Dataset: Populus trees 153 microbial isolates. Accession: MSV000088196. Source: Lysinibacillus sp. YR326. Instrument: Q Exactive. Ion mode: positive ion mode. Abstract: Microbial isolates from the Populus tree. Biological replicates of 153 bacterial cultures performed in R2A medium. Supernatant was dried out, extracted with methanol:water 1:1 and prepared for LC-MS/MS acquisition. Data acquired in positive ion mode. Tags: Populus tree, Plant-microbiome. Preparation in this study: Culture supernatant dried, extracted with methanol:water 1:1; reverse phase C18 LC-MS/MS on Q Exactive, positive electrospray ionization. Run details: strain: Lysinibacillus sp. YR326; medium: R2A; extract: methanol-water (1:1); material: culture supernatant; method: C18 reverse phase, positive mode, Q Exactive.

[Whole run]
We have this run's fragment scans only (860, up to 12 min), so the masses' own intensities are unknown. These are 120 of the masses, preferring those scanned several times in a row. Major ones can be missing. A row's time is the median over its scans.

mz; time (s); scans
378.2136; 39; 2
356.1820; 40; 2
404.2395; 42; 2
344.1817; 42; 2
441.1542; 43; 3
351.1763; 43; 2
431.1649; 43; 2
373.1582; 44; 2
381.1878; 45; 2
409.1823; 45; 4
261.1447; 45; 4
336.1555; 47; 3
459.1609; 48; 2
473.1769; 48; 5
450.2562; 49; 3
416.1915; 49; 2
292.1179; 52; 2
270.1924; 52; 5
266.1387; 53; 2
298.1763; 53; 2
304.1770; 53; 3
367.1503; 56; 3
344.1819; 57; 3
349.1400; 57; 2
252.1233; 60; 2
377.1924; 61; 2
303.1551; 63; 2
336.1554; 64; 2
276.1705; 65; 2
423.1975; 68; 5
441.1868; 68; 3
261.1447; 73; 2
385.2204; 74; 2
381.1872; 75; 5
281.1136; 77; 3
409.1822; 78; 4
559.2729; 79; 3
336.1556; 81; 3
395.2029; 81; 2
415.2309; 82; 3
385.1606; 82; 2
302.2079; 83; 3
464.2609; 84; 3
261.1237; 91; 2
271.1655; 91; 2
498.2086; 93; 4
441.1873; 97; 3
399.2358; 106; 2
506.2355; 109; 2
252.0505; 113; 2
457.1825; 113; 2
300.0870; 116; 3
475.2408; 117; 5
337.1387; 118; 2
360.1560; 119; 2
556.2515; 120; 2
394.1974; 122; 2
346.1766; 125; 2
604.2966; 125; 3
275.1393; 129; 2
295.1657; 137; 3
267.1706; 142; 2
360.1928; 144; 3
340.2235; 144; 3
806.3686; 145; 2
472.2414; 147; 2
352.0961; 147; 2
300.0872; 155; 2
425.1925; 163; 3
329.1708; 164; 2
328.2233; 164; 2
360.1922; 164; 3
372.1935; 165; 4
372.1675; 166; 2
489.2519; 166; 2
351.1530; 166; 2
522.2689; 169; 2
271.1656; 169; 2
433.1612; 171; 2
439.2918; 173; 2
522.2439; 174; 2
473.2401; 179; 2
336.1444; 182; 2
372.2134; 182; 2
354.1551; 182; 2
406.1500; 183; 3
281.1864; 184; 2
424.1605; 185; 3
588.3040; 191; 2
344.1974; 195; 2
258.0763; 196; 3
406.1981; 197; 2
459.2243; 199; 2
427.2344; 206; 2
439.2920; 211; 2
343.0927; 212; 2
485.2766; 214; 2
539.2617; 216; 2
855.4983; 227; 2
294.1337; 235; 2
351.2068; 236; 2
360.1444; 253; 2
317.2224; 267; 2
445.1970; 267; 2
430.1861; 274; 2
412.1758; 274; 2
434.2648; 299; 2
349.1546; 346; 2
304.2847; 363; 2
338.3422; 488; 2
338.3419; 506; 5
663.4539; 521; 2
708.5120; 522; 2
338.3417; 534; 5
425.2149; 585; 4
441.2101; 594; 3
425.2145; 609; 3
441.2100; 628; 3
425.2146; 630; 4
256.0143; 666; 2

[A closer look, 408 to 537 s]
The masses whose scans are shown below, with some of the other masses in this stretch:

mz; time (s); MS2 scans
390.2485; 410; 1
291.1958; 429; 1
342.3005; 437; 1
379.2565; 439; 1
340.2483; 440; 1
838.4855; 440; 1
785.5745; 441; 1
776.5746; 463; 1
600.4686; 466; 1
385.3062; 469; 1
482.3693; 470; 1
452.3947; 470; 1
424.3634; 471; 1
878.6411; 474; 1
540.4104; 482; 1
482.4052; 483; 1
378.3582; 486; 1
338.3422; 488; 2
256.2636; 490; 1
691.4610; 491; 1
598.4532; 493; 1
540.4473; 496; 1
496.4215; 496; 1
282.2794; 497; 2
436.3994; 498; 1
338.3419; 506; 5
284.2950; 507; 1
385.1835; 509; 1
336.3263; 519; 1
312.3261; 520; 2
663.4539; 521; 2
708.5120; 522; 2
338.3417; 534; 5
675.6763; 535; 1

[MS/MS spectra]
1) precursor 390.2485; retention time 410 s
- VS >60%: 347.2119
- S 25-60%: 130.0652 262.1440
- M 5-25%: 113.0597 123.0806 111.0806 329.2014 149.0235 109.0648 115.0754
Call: Ion formula probably C19H36NO7+. This scan alone may not settle the call. Much of the strong signal is not assigned to this ion.

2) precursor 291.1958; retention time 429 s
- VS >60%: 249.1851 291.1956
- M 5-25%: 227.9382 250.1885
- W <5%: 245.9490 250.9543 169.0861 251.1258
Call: Ion formula C18H27O3+; adduct and structure open. (p = 1.00).
Assigned peaks:
249.1851 = C16H25O2+
291.1956 = C18H27O3+ precursor

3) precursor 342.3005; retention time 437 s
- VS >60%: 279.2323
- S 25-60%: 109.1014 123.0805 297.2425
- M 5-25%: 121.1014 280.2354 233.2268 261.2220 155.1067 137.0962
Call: Ion C20H40NO3+, likely [M+NH4]+ of C20H36O3; structure open. (p = 0.84).
Assigned peaks:
109.1014 = C8H13+
121.1014 = C9H13+
123.0805 = C8H11O+
137.0962 = C9H13O+
155.1067 = C9H15O2+
233.2268 = C17H29+
261.2220 = C18H29O+
279.2323 = C18H31O2+
297.2425 = C18H33O3+

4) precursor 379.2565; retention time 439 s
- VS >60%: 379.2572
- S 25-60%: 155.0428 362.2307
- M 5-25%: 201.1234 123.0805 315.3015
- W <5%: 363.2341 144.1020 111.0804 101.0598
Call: Ion formula probably C19H36N2NaO4+. (p = 0.57). Class: Carboxylic acids and derivatives.
Assigned peaks:
101.0598 = C5H9O2+
111.0804 = C7H11O+
123.0805 = C8H11O+
144.1020 = C7H14NO2+
155.0428 = C4H8N2NaO3+
201.1234 = C9H17N2O3+
362.2307 = C19H33NNaO4+
379.2572 = C19H36N2NaO4+ precursor

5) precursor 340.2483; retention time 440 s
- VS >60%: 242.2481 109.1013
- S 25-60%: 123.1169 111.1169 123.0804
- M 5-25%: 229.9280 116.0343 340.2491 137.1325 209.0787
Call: Ion formula C19H34NO4+; adduct and structure open. (p = 0.98).
Assigned peaks:
109.1013 = C8H13+
111.1169 = C8H15+
116.0343 = C4H6NO3+
123.0804 = C8H11O+
123.1169 = C9H15+
137.1325 = C10H17+
242.2481 = C15H32NO+
340.2491 = C19H34NO4+ precursor

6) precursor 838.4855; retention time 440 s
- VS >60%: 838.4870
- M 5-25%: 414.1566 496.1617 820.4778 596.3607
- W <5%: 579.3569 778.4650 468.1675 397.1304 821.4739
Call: Neutral losses: C2H4O2 to 778.4650.

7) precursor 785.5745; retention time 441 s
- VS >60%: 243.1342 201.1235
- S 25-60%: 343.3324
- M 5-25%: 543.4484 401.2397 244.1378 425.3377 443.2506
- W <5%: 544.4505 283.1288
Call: Ion C40H77N6O9+, likely [M+H]+ of C40H76N6O9; structure open. (p = 0.80).
Assigned peaks:
201.1235 = C9H17N2O3+
243.1342 = C11H19N2O4+
283.1288 = C13H19N2O5+
343.3324 = C20H43N2O2+
401.2397 = C18H33N4O6+
443.2506 = C20H35N4O7+
543.4484 = C29H59N4O5+

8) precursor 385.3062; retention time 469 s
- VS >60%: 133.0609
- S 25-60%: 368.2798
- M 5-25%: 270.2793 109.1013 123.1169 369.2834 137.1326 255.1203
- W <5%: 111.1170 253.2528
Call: Ion C21H41N2O4+, likely [M+H]+ of C21H40N2O4; structure open. (p = 0.97). Class: Carboxylic acids and derivatives.
Assigned peaks:
109.1013 = C8H13+
111.1170 = C8H15+
123.1169 = C9H15+
133.0609 = C4H9N2O3+
137.1326 = C10H17+
253.2528 = C17H33O+
270.2793 = C17H36NO+
368.2798 = C21H38NO4+

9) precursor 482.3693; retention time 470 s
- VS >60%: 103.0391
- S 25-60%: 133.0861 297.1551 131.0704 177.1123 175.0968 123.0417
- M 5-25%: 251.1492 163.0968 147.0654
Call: Ion C24H52NO8+, likely [M+NH4]+ of C24H48O8; structure open. (p = 0.97).
Assigned peaks:
103.0391 = C4H7O3+
131.0704 = C6H11O3+
133.0861 = C6H13O3+
147.0654 = C6H11O4+
163.0968 = C7H15O4+
175.0968 = C8H15O4+
177.1123 = C8H17O4+
251.1492 = C11H23O6+
297.1551 = C12H25O8+

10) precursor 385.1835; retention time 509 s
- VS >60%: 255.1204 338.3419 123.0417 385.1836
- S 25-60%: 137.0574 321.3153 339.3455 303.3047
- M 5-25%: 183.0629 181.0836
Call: Ion C17H30NaO8+, likely [M+Na]+ of C17H30O8; structure open. (p = 0.91).
Assigned peaks:
123.0417 = C5H8NaO2+
137.0574 = C6H10NaO2+
181.0836 = C8H14NaO3+
183.0629 = C7H12NaO4+
255.1204 = C11H20NaO5+
385.1836 = C17H30NaO8+ precursor

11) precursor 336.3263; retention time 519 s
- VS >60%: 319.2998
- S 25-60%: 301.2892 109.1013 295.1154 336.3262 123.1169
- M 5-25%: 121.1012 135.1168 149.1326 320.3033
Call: Ion formula C22H42NO+; adduct and structure open. (p = 0.97).
Assigned peaks:
109.1013 = C8H13+
121.1012 = C9H13+
123.1169 = C9H15+
135.1168 = C10H15+
149.1326 = C11H17+
301.2892 = C22H37+
319.2998 = C22H39O+
336.3262 = C22H42NO+ precursor

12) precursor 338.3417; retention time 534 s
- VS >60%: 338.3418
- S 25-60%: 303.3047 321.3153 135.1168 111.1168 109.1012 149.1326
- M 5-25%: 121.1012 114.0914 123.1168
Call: FA 22:1 amide, C22H43NO, [M+H]+ (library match).
Assigned peaks:
109.1012 = C8H13+
111.1168 = C8H15+
114.0914 = C6H12NO+
121.1012 = C9H13+
123.1168 = C9H15+
135.1168 = C10H15+
149.1326 = C11H17+
303.3047 = C22H39+
321.3153 = C22H41O+
338.3418 = C22H44NO+ precursor

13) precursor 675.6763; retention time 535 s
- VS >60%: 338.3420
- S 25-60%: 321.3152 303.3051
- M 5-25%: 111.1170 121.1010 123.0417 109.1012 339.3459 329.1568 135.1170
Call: Comes out with scan 12, and together they fit one molecule, C22H43NO, as [M+H]+ there and [2M+H]+ here. So this ion is probably C44H87N2O2+.
Assigned peaks:
109.1012 = C8H13+
111.1170 = C8H15+
121.1010 = C9H13+
135.1170 = C10H15+
303.3051 = C22H39+
321.3152 = C22H41O+
338.3420 = C22H44NO+

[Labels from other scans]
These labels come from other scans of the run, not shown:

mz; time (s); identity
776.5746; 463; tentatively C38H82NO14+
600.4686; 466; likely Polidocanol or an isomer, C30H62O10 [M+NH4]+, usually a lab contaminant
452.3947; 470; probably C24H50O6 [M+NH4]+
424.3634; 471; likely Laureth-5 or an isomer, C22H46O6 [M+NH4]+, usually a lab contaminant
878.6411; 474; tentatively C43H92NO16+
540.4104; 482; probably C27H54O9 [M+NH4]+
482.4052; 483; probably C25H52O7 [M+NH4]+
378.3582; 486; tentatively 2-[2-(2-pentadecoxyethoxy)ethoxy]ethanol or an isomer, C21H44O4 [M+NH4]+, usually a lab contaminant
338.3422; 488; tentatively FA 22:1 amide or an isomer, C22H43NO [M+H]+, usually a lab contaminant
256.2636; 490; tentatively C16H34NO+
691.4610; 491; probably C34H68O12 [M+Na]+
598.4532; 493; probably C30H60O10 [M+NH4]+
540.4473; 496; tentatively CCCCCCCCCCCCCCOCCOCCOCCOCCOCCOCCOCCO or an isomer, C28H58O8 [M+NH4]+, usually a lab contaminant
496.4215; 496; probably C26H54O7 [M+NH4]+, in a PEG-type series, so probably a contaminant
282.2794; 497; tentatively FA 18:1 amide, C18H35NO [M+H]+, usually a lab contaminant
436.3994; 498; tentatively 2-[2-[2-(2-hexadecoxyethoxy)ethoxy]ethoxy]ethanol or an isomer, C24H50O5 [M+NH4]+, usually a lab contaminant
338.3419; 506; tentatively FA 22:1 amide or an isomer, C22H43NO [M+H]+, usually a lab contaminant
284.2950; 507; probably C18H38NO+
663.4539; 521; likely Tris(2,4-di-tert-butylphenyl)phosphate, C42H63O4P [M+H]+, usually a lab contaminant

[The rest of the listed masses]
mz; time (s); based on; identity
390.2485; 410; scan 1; tentatively C19H36NO7+ (the spectrum may be mixed)
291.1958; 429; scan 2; C18H27O3+
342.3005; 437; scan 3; probably C20H36O3 [M+NH4]+
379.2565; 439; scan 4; tentatively C19H36N2NaO4+
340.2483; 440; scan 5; C19H34NO4+
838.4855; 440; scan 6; unlabelled
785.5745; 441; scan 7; probably C40H76N6O9 [M+H]+
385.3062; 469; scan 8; probably C21H40N2O4 [M+H]+
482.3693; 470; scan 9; probably C24H48O8 [M+NH4]+
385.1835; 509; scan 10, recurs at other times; probably C17H30O8 [M+Na]+ (perhaps background, or a peak's tail)
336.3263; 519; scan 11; C22H42NO+
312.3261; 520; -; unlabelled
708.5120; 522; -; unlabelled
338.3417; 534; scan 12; putatively FA 22:1 amide, C22H43NO [M+H]+, usually a lab contaminant
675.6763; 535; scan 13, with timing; probably [2M+H]+ of the molecule that gives 338.3417 (putatively FA 22:1 amide), usually a lab contaminant

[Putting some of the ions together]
- At 534 s, 2 masses probably come from one molecule, putatively FA 22:1 amide (C22H43NO), usually a lab contaminant: 338.3417 [M+H]+ and 675.6763 [2M+H]+.